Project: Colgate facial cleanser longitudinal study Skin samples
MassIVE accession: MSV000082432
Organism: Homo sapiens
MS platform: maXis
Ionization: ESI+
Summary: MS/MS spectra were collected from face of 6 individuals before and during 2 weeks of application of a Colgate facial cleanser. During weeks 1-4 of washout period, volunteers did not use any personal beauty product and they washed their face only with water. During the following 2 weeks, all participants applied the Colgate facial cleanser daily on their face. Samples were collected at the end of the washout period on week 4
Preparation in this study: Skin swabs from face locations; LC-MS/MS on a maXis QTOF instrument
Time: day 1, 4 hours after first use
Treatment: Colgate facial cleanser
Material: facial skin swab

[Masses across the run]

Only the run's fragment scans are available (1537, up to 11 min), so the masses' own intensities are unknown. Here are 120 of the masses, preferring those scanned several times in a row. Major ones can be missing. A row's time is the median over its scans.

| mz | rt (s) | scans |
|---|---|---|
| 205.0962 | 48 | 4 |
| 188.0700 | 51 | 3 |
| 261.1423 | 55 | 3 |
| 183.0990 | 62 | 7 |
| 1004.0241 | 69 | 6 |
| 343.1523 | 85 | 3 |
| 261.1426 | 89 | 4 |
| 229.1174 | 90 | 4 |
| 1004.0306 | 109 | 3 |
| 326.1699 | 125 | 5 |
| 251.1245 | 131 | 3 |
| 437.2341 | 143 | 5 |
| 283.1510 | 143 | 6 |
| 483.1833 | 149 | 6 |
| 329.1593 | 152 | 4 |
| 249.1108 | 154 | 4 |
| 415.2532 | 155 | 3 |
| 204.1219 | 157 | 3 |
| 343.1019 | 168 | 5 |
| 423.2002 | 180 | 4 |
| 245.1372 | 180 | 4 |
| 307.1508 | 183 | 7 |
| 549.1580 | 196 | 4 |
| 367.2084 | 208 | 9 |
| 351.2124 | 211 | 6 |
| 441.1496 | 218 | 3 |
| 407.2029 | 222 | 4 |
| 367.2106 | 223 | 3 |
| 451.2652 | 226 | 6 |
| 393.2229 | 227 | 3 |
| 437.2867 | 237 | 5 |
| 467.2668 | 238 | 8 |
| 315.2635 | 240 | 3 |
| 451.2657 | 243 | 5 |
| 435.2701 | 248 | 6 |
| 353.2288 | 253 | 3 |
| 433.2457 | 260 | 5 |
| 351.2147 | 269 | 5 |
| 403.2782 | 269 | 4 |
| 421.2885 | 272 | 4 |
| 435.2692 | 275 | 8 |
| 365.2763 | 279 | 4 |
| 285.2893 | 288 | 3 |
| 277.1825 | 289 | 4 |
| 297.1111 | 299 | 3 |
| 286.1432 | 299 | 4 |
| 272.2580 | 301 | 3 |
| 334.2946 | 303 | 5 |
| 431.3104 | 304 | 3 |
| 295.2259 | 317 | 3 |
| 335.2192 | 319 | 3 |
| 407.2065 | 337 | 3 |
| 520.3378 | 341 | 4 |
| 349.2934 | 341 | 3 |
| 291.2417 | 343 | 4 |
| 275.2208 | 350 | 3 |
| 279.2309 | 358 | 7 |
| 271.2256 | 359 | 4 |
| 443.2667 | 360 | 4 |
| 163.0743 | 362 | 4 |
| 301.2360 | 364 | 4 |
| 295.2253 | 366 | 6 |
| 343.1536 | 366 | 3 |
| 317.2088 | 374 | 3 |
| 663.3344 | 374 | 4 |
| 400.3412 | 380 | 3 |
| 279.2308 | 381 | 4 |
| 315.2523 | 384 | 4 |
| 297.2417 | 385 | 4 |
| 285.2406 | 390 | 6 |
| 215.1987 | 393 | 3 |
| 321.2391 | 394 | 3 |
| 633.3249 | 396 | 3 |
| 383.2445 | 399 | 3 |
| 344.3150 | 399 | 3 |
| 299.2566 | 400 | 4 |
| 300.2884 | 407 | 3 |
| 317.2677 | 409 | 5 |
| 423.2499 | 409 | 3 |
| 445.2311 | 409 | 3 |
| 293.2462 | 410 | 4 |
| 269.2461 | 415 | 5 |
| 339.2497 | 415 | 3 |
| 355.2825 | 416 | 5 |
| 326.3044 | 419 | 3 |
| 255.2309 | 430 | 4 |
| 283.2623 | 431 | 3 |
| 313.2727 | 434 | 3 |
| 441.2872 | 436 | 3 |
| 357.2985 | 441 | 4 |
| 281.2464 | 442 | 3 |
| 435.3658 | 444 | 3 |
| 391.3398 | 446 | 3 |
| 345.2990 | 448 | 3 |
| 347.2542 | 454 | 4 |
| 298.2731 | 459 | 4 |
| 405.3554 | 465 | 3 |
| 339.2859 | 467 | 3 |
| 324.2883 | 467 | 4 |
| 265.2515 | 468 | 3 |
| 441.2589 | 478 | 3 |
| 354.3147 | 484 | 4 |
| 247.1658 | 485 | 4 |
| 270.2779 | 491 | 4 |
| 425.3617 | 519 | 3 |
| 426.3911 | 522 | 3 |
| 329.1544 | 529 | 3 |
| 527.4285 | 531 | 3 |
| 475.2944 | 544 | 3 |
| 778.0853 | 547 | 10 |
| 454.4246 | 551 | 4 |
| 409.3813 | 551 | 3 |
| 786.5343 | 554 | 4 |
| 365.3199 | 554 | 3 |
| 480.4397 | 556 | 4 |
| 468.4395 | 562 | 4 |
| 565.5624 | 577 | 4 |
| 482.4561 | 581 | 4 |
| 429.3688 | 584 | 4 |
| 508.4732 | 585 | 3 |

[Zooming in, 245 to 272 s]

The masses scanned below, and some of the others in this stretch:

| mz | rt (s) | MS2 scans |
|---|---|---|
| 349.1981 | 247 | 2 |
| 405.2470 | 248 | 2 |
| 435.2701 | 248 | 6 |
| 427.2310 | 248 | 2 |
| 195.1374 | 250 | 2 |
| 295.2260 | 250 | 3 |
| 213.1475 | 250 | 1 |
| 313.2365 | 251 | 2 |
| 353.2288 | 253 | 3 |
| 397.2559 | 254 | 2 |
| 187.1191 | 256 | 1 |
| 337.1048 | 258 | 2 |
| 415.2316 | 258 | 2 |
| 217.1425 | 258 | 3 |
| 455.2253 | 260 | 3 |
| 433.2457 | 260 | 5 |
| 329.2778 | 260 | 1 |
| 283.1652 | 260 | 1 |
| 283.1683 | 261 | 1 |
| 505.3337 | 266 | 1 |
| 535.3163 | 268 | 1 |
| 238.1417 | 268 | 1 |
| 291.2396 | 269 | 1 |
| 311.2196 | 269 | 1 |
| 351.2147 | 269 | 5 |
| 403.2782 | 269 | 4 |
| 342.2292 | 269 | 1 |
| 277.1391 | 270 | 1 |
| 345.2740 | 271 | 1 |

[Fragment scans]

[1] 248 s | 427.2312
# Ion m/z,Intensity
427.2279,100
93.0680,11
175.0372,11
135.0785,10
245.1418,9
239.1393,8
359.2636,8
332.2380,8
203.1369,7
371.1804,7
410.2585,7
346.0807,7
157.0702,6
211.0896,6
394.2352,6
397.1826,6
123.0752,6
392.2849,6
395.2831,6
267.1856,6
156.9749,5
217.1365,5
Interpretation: Ion formula C20H36NaO8+; adduct and structure open. This ion alone may not settle the call.

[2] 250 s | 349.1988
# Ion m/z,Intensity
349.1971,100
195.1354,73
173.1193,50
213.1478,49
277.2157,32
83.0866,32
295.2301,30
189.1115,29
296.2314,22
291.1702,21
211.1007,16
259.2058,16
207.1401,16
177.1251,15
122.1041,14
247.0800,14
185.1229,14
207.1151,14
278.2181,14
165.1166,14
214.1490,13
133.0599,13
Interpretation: Ion formula probably C20H29O5+. This scan alone may not settle the call. Much of the strong signal is not assigned to this ion.

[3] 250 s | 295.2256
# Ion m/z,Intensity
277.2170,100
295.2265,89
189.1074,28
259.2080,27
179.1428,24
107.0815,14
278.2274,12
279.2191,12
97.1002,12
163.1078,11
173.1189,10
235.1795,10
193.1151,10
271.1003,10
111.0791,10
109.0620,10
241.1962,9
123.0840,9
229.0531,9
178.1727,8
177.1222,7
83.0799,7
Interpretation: C18H31O3+; most likely C18H30O3 as [M+H]+. No structure assigned.
Peak assignments: 295.2265: precursor; 277.2170: C18H29O2+ loss of H2O; 241.1962: C18H25+ loss of 3 H2O; 179.1428: C12H19O+; 111.0791: C7H11O+; 97.1002: C7H13+

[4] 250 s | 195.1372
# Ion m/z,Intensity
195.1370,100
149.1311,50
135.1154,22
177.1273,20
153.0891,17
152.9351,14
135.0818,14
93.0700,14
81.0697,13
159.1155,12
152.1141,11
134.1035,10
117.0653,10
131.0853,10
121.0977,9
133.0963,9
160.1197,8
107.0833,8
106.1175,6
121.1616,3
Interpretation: Ion formula C12H19O2+; adduct and structure open. This scan alone may not settle the call.
Peak assignments: 195.1370: precursor; 177.1273: C12H17O+ loss of H2O; 159.1155: C12H15+ loss of 2 H2O; 149.1311: C11H17+ loss of CH2O2; 135.1154: C10H15+ loss of C2H4O2; 131.0853: C10H11+; 93.0700: C7H9+; 81.0697: C6H9+

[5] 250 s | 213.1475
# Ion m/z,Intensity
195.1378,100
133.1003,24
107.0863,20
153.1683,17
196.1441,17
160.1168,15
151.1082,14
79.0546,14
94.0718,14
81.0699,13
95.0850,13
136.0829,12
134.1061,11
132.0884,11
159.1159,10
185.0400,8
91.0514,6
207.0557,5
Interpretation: C12H21O3+; most likely C12H20O3 as [M+H]+. No structure assigned.
Chance of each structure for C12H20O3 [M+H]+: CC1(C)C2CCC3(OCCO3)C1C(O)C2: 0.09; (7,7,9-trimethyl-1,4-dioxaspiro[4.5]dec-8-en-8-yl)methanol, CC1=C(CO)C(C)(C)CC2(C1)OCCO2: 0.05; something else: 0.86
Peak assignments: 195.1378: C12H19O2+ loss of H2O; 159.1159: C12H15+ loss of 3 H2O; 133.1003: C10H13+; 107.0863: C8H11+; 95.0850: C7H11+; 81.0699: C6H9+; 79.0546: C6H7+

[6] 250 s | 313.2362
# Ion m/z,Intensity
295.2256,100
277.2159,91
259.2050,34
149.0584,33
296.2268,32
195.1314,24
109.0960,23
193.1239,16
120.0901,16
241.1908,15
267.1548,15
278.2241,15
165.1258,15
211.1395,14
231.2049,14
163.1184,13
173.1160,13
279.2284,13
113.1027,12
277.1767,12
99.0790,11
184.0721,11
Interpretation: C18H33O4+; most likely C18H32O4 as [M+H]+. No structure assigned.
Peak assignments: 295.2256: C18H31O3+ loss of H2O; 277.2159: C18H29O2+ loss of 2 H2O; 259.2050: C18H27O+ loss of 3 H2O; 173.1160: C9H17O3+; 165.1258: C11H17O+; 149.0584: C9H9O2+; 99.0790: C6H11O+

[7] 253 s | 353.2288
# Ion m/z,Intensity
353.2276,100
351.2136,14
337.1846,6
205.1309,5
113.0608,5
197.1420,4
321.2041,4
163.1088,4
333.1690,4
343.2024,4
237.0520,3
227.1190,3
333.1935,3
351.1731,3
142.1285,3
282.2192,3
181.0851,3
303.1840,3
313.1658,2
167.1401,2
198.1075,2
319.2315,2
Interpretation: Losses from the precursor: CH4O to 321.2041. Fragments with one fitting formula: 113.0608 C6H9O2+.

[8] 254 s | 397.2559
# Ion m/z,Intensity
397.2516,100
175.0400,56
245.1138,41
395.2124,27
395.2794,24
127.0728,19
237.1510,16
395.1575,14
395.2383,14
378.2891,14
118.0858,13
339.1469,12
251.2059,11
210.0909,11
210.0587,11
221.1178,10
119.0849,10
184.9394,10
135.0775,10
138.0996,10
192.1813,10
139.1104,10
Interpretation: Ion formula probably C20H38NaO6+. This ion alone may not settle the call.

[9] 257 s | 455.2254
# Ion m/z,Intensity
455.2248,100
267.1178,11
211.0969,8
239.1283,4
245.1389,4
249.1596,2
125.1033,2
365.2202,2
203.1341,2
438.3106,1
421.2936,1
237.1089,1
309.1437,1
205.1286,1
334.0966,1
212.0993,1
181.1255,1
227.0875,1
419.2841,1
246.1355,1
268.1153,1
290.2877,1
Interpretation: Ion formula probably C21H36NaO9+.
Peak assignments: 455.2248: precursor; 267.1178: C12H20NaO5+; 245.1389: C12H21O5+; 239.1283: C13H19O4+; 237.1089: C11H18NaO4+; 227.0875: C9H16NaO5+; 211.0969: C11H15O4+

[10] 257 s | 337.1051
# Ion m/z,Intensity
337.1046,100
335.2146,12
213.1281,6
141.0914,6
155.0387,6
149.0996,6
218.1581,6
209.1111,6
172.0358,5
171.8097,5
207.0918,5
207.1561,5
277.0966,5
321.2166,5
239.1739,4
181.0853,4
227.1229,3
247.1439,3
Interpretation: Ion formula probably C18H18NaO5+. This ion alone may not settle the call.

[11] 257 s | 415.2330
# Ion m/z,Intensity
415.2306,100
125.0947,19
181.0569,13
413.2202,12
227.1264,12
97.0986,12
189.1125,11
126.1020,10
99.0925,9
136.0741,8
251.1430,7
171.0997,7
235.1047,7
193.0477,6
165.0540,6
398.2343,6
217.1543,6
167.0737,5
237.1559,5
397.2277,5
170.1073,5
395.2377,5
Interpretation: Ion formula C21H35O8+; adduct and structure open. This ion alone may not settle the call.

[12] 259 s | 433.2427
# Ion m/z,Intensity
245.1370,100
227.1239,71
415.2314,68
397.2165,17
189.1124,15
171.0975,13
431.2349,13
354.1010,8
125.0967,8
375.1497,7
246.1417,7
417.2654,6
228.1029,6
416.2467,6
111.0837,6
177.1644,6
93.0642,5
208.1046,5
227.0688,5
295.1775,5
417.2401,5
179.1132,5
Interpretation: Ion formula probably C21H37O9+.
Peak assignments: 415.2314: C21H35O8+ loss of H2O; 245.1370: C12H21O5+; 227.0688: C14H11O3+; 189.1124: C9H17O4+; 177.1644: C13H21+; 125.0967: C8H13O+

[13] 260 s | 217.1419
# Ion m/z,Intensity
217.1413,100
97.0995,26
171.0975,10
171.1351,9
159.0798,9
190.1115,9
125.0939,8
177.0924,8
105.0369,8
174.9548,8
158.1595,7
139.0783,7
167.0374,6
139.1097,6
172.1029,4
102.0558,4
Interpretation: Ion formula C11H21O4+; adduct and structure open. This scan alone may not settle the call.

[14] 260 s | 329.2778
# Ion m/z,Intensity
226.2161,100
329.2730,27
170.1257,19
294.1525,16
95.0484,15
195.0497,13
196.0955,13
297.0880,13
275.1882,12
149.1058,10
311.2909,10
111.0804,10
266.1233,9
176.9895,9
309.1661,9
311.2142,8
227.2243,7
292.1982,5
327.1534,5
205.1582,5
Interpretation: C18H37N2O3+; most likely C18H36N2O3 as [M+H]+. No structure assigned. This scan alone may not settle the call.
Peak assignments: 226.2161: C14H28NO+; 149.1058: C9H13N2+; 111.0804: C7H11O+; 95.0484: C6H7O+

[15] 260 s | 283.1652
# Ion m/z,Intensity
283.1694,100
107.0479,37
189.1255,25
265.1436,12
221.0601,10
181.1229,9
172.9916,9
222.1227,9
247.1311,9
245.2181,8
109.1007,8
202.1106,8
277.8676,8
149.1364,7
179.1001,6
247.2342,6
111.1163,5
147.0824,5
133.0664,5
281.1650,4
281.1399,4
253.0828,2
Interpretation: Fragments with one fitting formula: 111.1163 C8H15+, 109.1007 C8H13+.

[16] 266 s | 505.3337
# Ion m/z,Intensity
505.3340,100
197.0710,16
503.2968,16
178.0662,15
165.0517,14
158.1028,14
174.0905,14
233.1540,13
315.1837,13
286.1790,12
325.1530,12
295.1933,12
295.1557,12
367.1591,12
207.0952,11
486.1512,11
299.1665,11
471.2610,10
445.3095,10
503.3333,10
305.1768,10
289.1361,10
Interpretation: Ion formula C24H50NaO9+; adduct and structure open. This ion alone may not settle the call.

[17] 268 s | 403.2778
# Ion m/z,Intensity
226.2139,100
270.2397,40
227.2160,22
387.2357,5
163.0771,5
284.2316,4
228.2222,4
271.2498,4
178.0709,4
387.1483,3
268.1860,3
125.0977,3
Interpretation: Ion formula probably C20H39N2O6+. This scan alone may not settle the call.

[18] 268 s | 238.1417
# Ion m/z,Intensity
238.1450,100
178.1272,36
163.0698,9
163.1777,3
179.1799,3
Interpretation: Ion formula probably C13H20NO3+. This scan alone may not settle the call.

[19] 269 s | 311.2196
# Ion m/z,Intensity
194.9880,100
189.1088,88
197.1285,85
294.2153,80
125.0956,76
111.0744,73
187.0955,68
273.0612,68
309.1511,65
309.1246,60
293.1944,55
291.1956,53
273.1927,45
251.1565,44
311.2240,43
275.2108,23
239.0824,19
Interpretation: Ion formula probably C18H31O4+. This scan alone may not settle the call. Much of the strong signal is not assigned to this ion.

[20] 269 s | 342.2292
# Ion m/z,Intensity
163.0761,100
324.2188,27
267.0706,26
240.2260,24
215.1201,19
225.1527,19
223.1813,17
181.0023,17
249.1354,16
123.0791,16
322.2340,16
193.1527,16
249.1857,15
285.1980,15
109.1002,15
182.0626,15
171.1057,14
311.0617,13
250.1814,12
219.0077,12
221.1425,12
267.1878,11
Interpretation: Ion formula C18H32NO5+; adduct and structure open. This scan alone may not settle the call.

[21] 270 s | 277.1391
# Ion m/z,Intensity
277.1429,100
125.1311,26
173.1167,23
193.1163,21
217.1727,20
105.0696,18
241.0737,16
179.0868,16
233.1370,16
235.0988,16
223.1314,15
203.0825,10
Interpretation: Ion formula probably C14H22NaO4+. This scan alone may not settle the call.

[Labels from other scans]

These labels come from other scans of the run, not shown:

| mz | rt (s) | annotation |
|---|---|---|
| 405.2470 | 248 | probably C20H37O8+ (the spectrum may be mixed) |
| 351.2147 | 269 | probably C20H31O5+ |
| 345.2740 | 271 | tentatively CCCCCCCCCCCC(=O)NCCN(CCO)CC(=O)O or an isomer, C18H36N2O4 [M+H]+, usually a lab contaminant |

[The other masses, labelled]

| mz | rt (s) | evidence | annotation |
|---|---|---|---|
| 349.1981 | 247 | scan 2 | tentatively C20H29O5+ (the spectrum may be mixed) |
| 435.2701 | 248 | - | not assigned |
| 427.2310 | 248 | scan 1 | probably C20H36NaO8+ |
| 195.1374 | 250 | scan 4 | probably C12H19O2+ |
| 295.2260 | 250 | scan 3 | probably C18H30O3 [M+H]+ |
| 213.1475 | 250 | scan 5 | probably C12H20O3 [M+H]+ |
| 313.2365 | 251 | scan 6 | probably C18H32O4 [M+H]+ |
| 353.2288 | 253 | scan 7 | not assigned |
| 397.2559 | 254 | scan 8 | tentatively C20H38NaO6+ |
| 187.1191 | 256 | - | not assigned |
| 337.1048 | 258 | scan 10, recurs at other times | tentatively C18H18NaO5+ (perhaps background, or a peak's tail) |
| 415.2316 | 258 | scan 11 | probably C21H35O8+ |
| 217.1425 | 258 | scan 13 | probably C11H21O4+ |
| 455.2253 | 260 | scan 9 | tentatively C21H36NaO9+ |
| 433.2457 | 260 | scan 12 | tentatively C21H37O9+ |
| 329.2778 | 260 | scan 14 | probably C18H36N2O3 [M+H]+ |
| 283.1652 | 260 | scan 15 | not assigned |
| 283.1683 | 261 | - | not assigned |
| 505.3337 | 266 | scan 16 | probably C24H50NaO9+ |
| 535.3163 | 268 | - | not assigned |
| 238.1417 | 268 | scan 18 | tentatively C13H20NO3+ |
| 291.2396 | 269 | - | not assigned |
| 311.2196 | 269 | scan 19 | tentatively C18H31O4+ (the spectrum may be mixed) |
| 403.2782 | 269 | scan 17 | tentatively C20H39N2O6+ |
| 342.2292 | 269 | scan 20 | probably C18H32NO5+ |
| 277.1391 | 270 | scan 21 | tentatively C14H22NaO4+ |